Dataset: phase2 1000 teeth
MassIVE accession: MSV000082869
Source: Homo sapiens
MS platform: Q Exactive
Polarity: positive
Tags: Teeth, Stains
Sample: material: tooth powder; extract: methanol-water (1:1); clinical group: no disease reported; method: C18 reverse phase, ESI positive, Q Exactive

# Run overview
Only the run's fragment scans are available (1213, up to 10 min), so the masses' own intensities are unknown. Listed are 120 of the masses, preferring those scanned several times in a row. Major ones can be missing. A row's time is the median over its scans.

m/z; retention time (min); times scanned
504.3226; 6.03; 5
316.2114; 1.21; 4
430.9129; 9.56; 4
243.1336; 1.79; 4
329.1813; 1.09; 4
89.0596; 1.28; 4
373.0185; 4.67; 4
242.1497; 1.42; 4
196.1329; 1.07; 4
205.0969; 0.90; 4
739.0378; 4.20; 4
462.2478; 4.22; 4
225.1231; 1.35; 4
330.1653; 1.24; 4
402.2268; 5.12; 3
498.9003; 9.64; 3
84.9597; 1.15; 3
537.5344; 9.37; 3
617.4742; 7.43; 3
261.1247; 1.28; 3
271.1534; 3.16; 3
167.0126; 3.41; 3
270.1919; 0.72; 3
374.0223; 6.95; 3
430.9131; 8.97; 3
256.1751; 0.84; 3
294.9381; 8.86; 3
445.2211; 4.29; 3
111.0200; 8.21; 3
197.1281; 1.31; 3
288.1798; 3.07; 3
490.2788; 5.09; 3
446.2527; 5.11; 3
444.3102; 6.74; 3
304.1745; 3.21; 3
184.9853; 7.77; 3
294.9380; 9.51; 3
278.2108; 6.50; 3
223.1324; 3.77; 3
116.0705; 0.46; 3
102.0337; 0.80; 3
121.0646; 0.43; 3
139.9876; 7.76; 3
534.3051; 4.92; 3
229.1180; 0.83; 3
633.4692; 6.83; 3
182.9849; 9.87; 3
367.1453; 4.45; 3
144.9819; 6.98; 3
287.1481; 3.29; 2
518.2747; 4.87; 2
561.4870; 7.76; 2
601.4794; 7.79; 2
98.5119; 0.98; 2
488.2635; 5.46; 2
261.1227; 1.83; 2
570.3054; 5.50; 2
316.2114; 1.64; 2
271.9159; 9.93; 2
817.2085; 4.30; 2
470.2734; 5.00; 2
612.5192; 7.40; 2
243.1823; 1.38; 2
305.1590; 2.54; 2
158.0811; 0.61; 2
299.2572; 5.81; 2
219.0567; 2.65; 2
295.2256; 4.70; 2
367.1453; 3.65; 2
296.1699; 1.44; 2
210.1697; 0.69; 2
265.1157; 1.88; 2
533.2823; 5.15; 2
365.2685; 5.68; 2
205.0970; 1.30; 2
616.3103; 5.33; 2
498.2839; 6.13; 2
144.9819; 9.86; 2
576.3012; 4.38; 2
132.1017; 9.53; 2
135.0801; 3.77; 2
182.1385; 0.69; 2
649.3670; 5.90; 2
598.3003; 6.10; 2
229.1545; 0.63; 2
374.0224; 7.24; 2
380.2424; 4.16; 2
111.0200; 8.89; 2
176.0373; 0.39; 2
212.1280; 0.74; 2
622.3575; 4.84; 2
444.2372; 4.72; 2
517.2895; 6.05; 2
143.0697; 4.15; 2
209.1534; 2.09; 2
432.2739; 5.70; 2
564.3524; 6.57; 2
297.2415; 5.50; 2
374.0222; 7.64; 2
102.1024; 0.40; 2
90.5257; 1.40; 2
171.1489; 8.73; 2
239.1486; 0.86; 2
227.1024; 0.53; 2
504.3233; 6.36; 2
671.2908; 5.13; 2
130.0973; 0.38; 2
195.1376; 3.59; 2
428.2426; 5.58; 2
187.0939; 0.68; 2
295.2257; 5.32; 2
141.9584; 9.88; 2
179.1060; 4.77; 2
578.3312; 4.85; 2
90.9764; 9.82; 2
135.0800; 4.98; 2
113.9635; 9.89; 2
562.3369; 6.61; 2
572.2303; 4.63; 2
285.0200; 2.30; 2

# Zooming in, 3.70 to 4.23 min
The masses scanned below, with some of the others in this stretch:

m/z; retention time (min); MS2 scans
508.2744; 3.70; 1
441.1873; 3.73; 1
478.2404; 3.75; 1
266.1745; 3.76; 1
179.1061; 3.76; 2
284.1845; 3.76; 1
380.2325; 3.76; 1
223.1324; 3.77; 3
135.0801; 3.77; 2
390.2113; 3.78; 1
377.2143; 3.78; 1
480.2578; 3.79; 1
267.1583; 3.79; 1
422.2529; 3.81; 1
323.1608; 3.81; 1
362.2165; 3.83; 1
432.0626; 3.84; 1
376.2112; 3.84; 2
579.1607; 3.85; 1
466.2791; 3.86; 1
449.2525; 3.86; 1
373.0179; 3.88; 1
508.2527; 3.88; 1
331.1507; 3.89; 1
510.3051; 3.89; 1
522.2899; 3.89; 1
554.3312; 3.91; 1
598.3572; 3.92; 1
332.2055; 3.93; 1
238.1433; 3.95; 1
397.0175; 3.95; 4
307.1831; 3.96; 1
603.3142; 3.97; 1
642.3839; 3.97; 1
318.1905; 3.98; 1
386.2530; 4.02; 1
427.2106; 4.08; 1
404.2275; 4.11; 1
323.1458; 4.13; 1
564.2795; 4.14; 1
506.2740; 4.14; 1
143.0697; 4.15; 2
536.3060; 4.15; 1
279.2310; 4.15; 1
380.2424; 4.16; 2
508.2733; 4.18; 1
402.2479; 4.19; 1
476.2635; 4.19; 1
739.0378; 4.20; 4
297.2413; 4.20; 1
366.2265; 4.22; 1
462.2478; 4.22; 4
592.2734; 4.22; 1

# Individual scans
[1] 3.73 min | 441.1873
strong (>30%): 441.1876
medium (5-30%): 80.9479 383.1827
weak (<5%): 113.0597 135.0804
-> Best ion formula, uncertain: C23H30NaO7+.
Fragment ions: 113.0597 = C6H9O2+ | 135.0804 = C9H11O+ | 383.1827 = C21H28NaO5+ (C2H2O2 lost) | 441.1876 = C23H30NaO7+ (precursor)

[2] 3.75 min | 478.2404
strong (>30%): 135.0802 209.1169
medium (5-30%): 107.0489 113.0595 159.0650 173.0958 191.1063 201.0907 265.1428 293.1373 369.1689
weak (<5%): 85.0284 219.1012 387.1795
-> Ion C25H36NO8+, likely [M+NH4]+ of C25H32O8; structure open. Likely class: Benzene and substituted derivatives.
Fragment ions: 107.0489 = C7H7O+ | 113.0595 = C6H9O2+ | 135.0802 = C9H11O+ | 159.0650 = C7H11O4+ | 173.0958 = C12H13O+ | 191.1063 = C12H15O2+ | 201.0907 = C13H13O2+ | 209.1169 = C12H17O3+ | 265.1428 = C15H21O4+ | 293.1373 = C16H21O5+ | 369.1689 = C22H25O5+

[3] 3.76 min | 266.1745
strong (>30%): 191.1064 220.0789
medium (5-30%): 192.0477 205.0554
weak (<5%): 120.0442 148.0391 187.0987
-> Best ion formula, uncertain: C15H24NO3+. Some main peaks are unassigned, so the spectrum may be mixed.

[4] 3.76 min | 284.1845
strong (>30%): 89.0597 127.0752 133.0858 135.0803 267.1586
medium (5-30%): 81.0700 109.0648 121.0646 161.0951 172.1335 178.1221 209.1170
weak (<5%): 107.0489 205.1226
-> Best ion formula, uncertain: C15H26NO4+.
Fragment ions: 81.0700 = C6H9+ | 109.0648 = C7H9O+ | 121.0646 = C8H9O+ | 127.0752 = C7H11O2+ | 135.0803 = C9H11O+ | 172.1335 = C9H18NO2+ | 178.1221 = C11H16NO+ | 209.1170 = C12H17O3+ (C3H9NO lost) | 267.1586 = C15H23O4+ (NH3 lost)

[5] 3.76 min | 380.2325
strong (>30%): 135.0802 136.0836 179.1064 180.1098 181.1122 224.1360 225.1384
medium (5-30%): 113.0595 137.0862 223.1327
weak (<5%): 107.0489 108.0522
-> Low-mass fragments fit 135.0802 C9H11O+, 113.0595 C6H9O2+.

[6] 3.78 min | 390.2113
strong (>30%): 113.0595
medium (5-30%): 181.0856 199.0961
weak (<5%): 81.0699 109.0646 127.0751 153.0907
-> Ion C18H32NO8+, likely [M+NH4]+ of C18H28O8; structure open. Likely class: Carboxylic acids and derivatives.
Possible structures for C18H28O8 [M+NH4]+ (probability): 0.08 C=C(C)C(=O)OCCOCCOCCOC(=O)C1CCCCC1C(=O)O (in silico) | 0.08 C=C(C)C(=O)OCCOCCOCCOC(=O)C1CCC(C(=O)O)CC1 (in silico) | 0.84 none of these
Fragment ions: 113.0595 = C6H9O2+ | 181.0856 = C10H13O3+ | 199.0961 = C10H15O4+

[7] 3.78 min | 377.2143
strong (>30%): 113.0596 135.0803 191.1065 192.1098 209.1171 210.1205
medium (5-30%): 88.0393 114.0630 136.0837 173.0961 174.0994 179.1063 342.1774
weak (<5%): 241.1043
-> Composition C21H30NO5+; not identified further. The selected precursor is its M+1 isotope peak.

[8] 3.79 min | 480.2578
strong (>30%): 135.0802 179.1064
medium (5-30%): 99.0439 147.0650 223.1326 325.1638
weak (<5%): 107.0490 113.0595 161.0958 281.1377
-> Best ion formula, uncertain: C25H38NO8+. Another ion of the same compound would help confirm this.
Fragment ions: 99.0439 = C5H7O2+ | 113.0595 = C6H9O2+ | 135.0802 = C9H11O+ | 147.0650 = C6H11O4+ | 179.1064 = C11H15O2+ | 223.1326 = C13H19O3+ | 325.1638 = C17H25O6+

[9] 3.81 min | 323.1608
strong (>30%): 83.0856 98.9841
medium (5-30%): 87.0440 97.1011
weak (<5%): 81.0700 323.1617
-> Ion C14H28O6P+, likely [M+H]+ of C14H27O6P; structure open. Likely class: Organic phosphoric acids and derivatives.
Possible structures for C14H27O6P [M+H]+ (probability): 0.46 10-Methacryloyloxydecyl dihydrogen phosphate, C=C(C)C(=O)OCCCCCCCCCCOP(=O)(O)O | 0.10 10-phosphonooxydecyl but-2-enoate, CC=CC(=O)OCCCCCCCCCCOP(=O)(O)O | 0.03 2-phosphonooxydecyl 2-methylprop-2-enoate, C=C(C)C(=O)OCC(CCCCCCCC)OP(=O)(O)O | 0.41 none of these
Fragment ions: 81.0700 = C6H9+ | 83.0856 = C6H11+ | 87.0440 = C4H7O2+ | 97.1011 = C7H13+ | 98.9841 = H4O4P+ | 323.1617 = C14H28O6P+ (precursor)

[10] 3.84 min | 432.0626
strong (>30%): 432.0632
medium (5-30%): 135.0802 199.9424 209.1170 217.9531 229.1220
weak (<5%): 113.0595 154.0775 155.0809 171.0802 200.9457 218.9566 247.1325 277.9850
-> Low-mass fragments fit 135.0802 C9H11O+, 113.0595 C6H9O2+.

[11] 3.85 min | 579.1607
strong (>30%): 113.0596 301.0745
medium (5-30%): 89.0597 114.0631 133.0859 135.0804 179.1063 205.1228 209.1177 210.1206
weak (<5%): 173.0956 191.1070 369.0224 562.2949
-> Best ion formula, uncertain: C36H30NaO2P2+. Another ion of the same compound would help confirm this.

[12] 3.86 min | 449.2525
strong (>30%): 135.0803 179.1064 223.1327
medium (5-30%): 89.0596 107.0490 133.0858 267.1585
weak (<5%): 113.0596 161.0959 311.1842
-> Ion C25H37O7+, likely [M+H]+ of C25H36O7; structure open.
Possible structures for C25H36O7 [M+H]+ (probability): 0.14 CC(C)(c1ccc(OCCOCCO)cc1)c1ccc(OCCOCCOCCO)cc1 (in silico) | 0.07 CC(C)(c1ccc(OCCOCCO)cc1)c1ccc(OCCOCCO)c(CCO)c1 | 0.05 CC(C)(c1ccc(OCCO)cc1)c1ccc(OCCOCCOCCOCCO)cc1 (in silico) | 0.74 none of these
Fragment ions: 107.0490 = C7H7O+ | 113.0596 = C6H9O2+ | 135.0803 = C9H11O+ | 161.0959 = C11H13O+ | 179.1064 = C11H15O2+ | 223.1327 = C13H19O3+ | 267.1585 = C15H23O4+

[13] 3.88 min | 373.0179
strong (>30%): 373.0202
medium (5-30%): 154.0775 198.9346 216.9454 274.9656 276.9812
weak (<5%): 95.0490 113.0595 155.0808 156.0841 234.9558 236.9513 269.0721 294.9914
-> Likely inorganic or metal-containing ion.

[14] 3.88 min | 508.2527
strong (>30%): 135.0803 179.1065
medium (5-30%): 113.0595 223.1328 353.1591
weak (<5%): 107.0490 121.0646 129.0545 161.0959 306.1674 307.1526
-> Ion C26H38NO9+, likely [M+NH4]+ of C26H34O9; structure open. Likely class: Benzene and substituted derivatives.
Fragment ions: 113.0595 = C6H9O2+ | 129.0545 = C6H9O3+ | 135.0803 = C9H11O+ | 179.1065 = C11H15O2+ | 223.1328 = C13H19O3+ | 353.1591 = C18H25O7+

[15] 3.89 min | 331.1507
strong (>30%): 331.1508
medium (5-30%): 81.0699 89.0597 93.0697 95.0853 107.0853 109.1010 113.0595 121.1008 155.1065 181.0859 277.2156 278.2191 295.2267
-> Low-mass fragments fit 155.1065 C9H15O2+, 121.1008 C9H13+, 113.0595 C6H9O2+, 109.1010 C8H13+, 107.0853 C8H11+, 95.0853 C7H11+, 93.0697 C7H9+, 89.0597 C4H9O2+, 81.0699 C6H9+. Possible markers: 89.0597 (polyethylene glycol unit). Formula candidates: C14H23N2O7+, score 0.08.

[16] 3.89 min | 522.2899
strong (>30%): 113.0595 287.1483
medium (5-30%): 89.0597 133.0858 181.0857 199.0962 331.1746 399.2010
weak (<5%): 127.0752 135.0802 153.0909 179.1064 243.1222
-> Ion C24H44NO11+, likely [M+NH4]+ of C24H40O11; structure open. Likely class: Carboxylic acids and derivatives.
Fragment ions: 89.0597 = C4H9O2+ | 113.0595 = C6H9O2+ | 133.0858 = C6H13O3+ | 153.0909 = C9H13O2+ | 179.1064 = C11H15O2+ | 181.0857 = C10H13O3+ | 199.0962 = C10H15O4+ | 287.1483 = C14H23O6+ | 331.1746 = C16H27O7+

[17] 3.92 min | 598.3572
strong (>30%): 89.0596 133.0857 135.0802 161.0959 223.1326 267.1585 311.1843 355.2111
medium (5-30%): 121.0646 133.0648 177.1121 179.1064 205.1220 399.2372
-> Tentatively CC(C)(c1ccc(OCCOCCOCCOCCO)cc1)c1ccc(OCCOCCOCCOCCO)cc1 or a related isomer (C31H48O10, [M+NH4]+). Likely class: Benzene and substituted derivatives.
Possible structures for C31H48O10 [M+NH4]+ (probability): 0.37 CC(C)(c1ccc(OCCOCCOCCOCCO)cc1)c1ccc(OCCOCCOCCOCCO)cc1 | 0.07 CCC(c1ccc(OCCOCCOCCOCCO)cc1)c1ccc(OCCOCCOCCOCCO)cc1 | 0.03 CC(C)(c1ccc(OCCOCCOCCO)cc1)c1ccc(OCCOCCOCCOCCO)c(CCO)c1 | 0.53 none of these
Fragment ions: 89.0596 = C4H9O2+ | 121.0646 = C8H9O+ | 133.0648 = C9H9O+ | 133.0857 = C6H13O3+ | 135.0802 = C9H11O+ | 161.0959 = C11H13O+ | 177.1121 = C8H17O4+ | 179.1064 = C11H15O2+ | 205.1220 = C13H17O2+ | 223.1326 = C13H19O3+ | 267.1585 = C15H23O4+ | 311.1843 = C17H27O5+ | 355.2111 = C19H31O6+ | 399.2372 = C21H35O7+

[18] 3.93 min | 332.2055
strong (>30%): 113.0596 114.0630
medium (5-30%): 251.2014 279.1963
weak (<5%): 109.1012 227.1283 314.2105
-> Best ion formula, uncertain: C16H30NO6+. A better scan would help confirm this.
Fragment ions: 113.0596 = C6H9O2+ | 227.1283 = C12H19O4+

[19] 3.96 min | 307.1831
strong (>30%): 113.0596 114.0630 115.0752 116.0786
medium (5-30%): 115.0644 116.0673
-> No annotation.

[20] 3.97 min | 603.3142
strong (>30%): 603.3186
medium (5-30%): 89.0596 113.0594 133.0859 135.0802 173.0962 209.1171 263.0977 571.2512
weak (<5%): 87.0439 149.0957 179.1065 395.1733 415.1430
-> Appears at about the same time as scan 17, and together they fit one molecule, C31H48O10, as [M+NH4]+ there and [M+Na]+ here. Going by this scan only: Low-mass fragments fit 135.0802 C9H11O+, 133.0859 C6H13O3+, 89.0596 C4H9O2+, 87.0439 C4H7O2+. Possible markers: 133.0859 (polyethylene glycol unit), 89.0596 (polyethylene glycol unit).

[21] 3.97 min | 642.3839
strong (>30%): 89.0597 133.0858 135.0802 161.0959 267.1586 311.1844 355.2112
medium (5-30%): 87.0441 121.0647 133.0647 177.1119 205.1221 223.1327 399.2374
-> Ion C33H56NO11+, likely [M+NH4]+ of C33H52O11; structure open.
Possible structures for C33H52O11 [M+NH4]+ (probability): 0.19 CC(C)(c1ccc(OCCOCCOCCOCCO)cc1)c1ccc(OCCOCCOCCOCCOCCO)cc1 (in silico) | 0.81 none of these
Fragment ions: 87.0441 = C4H7O2+ | 89.0597 = C4H9O2+ | 121.0647 = C8H9O+ | 133.0647 = C9H9O+ | 133.0858 = C6H13O3+ | 135.0802 = C9H11O+ | 161.0959 = C11H13O+ | 177.1119 = C8H17O4+ | 205.1221 = C13H17O2+ | 223.1327 = C13H19O3+ | 267.1586 = C15H23O4+ | 311.1844 = C17H27O5+ | 355.2112 = C19H31O6+ | 399.2374 = C21H35O7+

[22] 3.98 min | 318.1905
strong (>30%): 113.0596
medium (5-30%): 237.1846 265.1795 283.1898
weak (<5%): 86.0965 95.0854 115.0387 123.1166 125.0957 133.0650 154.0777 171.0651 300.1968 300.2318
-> Best ion formula, uncertain: C15H28NO6+.
Fragment ions: 113.0596 = C6H9O2+ | 133.0650 = C9H9O+

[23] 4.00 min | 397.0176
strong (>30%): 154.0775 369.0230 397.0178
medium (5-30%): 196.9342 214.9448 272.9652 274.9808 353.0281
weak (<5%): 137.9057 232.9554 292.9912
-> Neutral losses: CO to 369.0230, CO2 to 353.0281. Formula candidates: C19H14BrN2O3+, score 0.32.

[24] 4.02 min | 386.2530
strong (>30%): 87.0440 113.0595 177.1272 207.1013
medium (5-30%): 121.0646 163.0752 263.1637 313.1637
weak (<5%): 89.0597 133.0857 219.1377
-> [M+NH4]+ of C20H32O6, probably Cc1cc(CCC(=O)OCCOCCOCCO)cc(C(C)(C)C)c1O. Likely class: Benzene and substituted derivatives.
Possible structures for C20H32O6 [M+NH4]+ (probability): 0.79 Cc1cc(CCC(=O)OCCOCCOCCO)cc(C(C)(C)C)c1O | 0.21 none of these
Fragment ions: 87.0440 = C4H7O2+ | 89.0597 = C4H9O2+ from *CCOCCO | 113.0595 = C6H9O2+ | 121.0646 = C8H9O+ | 133.0857 = C6H13O3+ from *CCOCCOCCO | 163.0752 = C10H11O2+ | 177.1272 = C12H17O+ from *Cc1cc(C)c(O)c(C(C)(C)C)c1 | 207.1013 = C12H15O3+ | 313.1637 = C16H25O6+ from *c1cc(CCC(=O)OCCOCCOCCO)cc(C)c1O

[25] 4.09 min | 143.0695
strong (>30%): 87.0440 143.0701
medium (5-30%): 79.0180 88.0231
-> Ion C7H11O3+, likely [M+H]+ of C7H10O3; structure open.
Possible structures for C7H10O3 [M+H]+ (probability): 0.25 Glycidyl methacrylate, C=C(C)C(=O)OCC1CO1 | 0.13 C#CCOC(=O)CC(C)O (in silico) | 0.62 none of these
Fragment ions: 79.0180 = C5H3O+ | 87.0440 = C4H7O2+ (C3H4O lost) | 143.0701 = C7H11O3+ (precursor)

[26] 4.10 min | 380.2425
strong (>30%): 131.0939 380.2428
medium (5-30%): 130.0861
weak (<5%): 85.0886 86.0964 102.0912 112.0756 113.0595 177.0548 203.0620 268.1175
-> Best ion formula, uncertain: C21H34NO5+.
Possible structures for C21H33NO5 [M+H]+ (probability): 0.20 CC(C)(C)OC(=O)C(N)C(C)(C)COc1cc(C(C)(C)C)ccc1C(=O)O | 0.06 Punctaporonin K, C=C1CCC2(O)C(CC2(C)C)C(CO)=CC(O)C1NC(=O)C=C(C)CCO | 0.06 CC(C)(C)OC(=O)CC(C)(C)C(N)Oc1cc(C(C)(C)C)ccc1C(=O)O | 0.68 none of these
Fragment ions: 102.0912 = C5H12NO+ | 112.0756 = C6H10NO+ | 130.0861 = C6H12NO2+ | 268.1175 = C13H18NO5+ | 380.2428 = C21H34NO5+ (precursor)

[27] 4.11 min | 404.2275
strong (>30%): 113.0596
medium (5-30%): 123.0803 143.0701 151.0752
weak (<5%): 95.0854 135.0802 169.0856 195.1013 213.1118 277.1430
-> Ion C19H34NO8+, likely [M+NH4]+ of C19H30O8; structure open. Likely class: Carboxylic acids and derivatives.
Fragment ions: 95.0854 = C7H11+ | 113.0596 = C6H9O2+ | 123.0803 = C8H11O+ | 143.0701 = C7H11O3+ | 151.0752 = C9H11O2+ | 213.1118 = C11H17O4+

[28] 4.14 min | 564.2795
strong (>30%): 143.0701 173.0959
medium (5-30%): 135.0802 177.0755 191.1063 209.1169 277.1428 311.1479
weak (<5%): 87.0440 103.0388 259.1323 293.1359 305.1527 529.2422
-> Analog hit: {(Propane-2,2-diyl)bis[(4,1-phenylene)oxy]-2-hydroxypropane-3,1-diyl} bis(2-methylprop-2-enoate) | C=C(C)C(=O)OCC(O)COc1ccc(C(C)(C)c2ccc(OCC(O)COC(=O)C(=C)C)cc2)cc1 | [M+NH4]+ | delta +34.0055 | +H2O2. Formula C29H38O10, [M+NH4]+. The link is tentative.
Fragment ions: 87.0440 = C4H7O2+ | 103.0388 = C4H7O3+ | 135.0802 = C9H11O+ | 143.0701 = C7H11O3+ | 173.0959 = C12H13O+ | 177.0755 = C7H13O5+ | 191.1063 = C12H15O2+ | 209.1169 = C12H17O3+ | 259.1323 = C16H19O3+ | 277.1428 = C16H21O4+ | 305.1527 = C21H21O2+ | 311.1479 = C16H23O6+ | 529.2422 = C29H37O9+ (H2O + NH3 lost)

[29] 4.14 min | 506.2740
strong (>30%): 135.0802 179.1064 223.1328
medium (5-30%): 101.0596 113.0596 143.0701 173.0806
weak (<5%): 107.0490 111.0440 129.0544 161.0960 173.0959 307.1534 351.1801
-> Ion C27H40NO8+, likely [M+NH4]+ of C27H36O8; structure open. Likely class: Benzene and substituted derivatives.
Fragment ions: 101.0596 = C5H9O2+ | 113.0596 = C6H9O2+ | 129.0544 = C6H9O3+ | 135.0802 = C9H11O+ | 143.0701 = C7H11O3+ | 173.0806 = C8H13O4+ | 179.1064 = C11H15O2+ | 223.1328 = C13H19O3+

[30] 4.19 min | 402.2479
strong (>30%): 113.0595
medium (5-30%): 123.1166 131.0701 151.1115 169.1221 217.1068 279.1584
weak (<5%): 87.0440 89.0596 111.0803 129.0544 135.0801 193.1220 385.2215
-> Ion C20H36NO7+, likely [M+NH4]+ of C20H32O7; structure open.
Fragment ions: 87.0440 = C4H7O2+ | 113.0595 = C6H9O2+ | 123.1166 = C9H15+ | 131.0701 = C6H11O3+ | 151.1115 = C10H15O+ | 169.1221 = C10H17O2+ | 217.1068 = C10H17O5+

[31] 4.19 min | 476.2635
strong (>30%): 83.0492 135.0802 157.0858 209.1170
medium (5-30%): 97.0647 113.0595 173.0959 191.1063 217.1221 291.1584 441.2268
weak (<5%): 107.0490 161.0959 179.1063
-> Ion C26H38NO7+, likely [M+NH4]+ of C26H34O7; structure open. Likely class: Benzene and substituted derivatives.
Fragment ions: 83.0492 = C5H7O+ | 97.0647 = C6H9O+ | 107.0490 = C7H7O+ | 113.0595 = C6H9O2+ | 135.0802 = C9H11O+ | 157.0858 = C8H13O3+ | 161.0959 = C11H13O+ | 173.0959 = C12H13O+ | 191.1063 = C12H15O2+ | 209.1170 = C12H17O3+ | 217.1221 = C14H17O2+ | 291.1584 = C17H23O4+ | 441.2268 = C26H33O6+ (H2O + NH3 lost)

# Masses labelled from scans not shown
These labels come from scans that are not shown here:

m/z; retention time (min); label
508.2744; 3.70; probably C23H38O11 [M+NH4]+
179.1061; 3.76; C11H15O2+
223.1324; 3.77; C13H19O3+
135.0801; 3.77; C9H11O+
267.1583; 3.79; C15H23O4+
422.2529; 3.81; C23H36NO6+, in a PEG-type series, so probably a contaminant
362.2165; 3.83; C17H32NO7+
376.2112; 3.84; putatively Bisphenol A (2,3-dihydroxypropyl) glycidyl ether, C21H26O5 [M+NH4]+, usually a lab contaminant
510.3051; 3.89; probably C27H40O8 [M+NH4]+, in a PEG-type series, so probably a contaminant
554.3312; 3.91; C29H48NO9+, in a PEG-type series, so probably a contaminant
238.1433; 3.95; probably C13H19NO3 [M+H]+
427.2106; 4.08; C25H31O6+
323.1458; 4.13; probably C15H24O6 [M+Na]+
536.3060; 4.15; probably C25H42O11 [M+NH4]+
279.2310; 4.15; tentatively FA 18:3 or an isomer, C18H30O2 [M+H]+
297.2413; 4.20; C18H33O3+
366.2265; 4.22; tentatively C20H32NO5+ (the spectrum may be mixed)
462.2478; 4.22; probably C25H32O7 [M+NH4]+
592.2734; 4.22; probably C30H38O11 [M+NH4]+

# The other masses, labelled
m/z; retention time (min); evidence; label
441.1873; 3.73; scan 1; tentatively C23H30NaO7+
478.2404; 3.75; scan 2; probably C25H32O8 [M+NH4]+
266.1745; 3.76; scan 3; tentatively C15H24NO3+ (the spectrum may be mixed)
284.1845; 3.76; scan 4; tentatively C15H26NO4+
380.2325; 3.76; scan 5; unknown
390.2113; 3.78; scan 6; probably C18H28O8 [M+NH4]+
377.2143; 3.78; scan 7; perhaps an isotope peak of C21H30NO5+
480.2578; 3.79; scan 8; tentatively C25H38NO8+
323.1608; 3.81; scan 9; probably C14H27O6P [M+H]+
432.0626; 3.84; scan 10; unknown
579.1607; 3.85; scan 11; tentatively C36H30NaO2P2+
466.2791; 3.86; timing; probably [M+NH4]+ of the molecule that gives 449.2525 (C25H36O7)
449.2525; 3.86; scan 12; probably C25H36O7 [M+H]+
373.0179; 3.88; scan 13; probably an inorganic or metal-containing ion
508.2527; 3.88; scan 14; probably C26H34O9 [M+NH4]+
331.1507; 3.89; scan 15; unknown
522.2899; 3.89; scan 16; probably C24H40O11 [M+NH4]+
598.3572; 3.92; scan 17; tentatively CC(C)(c1ccc(OCCOCCOCCOCCO)cc1)c1ccc(OCCOCCOCCOCCO)cc1 or an isomer, C31H48O10 [M+NH4]+, usually a lab contaminant
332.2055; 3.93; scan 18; tentatively C16H30NO6+
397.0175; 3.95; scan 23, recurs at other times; unknown (perhaps background, or a peak's tail)
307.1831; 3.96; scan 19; unknown
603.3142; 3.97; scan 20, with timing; probably [M+Na]+ of the molecule that gives 598.3572 (C31H48O10), usually a lab contaminant
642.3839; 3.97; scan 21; probably C33H52O11 [M+NH4]+, in a PEG-type series, so probably a contaminant
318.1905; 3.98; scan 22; tentatively C15H28NO6+
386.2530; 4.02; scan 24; likely Cc1cc(CCC(=O)OCCOCCOCCO)cc(C(C)(C)C)c1O, C20H32O6 [M+NH4]+, usually a lab contaminant
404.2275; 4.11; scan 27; probably C19H30O8 [M+NH4]+
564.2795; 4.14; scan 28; probably C29H38O10 [M+NH4]+
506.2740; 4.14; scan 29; probably C27H36O8 [M+NH4]+
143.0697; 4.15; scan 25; probably C7H10O3 [M+H]+
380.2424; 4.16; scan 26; tentatively C21H34NO5+
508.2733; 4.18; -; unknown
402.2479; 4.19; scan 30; probably C20H32O7 [M+NH4]+
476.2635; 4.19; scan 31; probably C26H34O7 [M+NH4]+
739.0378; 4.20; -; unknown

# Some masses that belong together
- At 3.86 min, 2 masses probably come from one molecule, C25H36O7: 449.2525 [M+H]+ and 466.2791 [M+NH4]+.
- At 3.92 min, 2 masses probably come from one molecule, tentatively CC(C)(c1ccc(OCCOCCOCCOCCO)cc1)c1ccc(OCCOCCOCCOCCO)cc1 or an isomer (C31H48O10), usually a lab contaminant: 598.3572 [M+NH4]+ and 603.3142 [M+Na]+.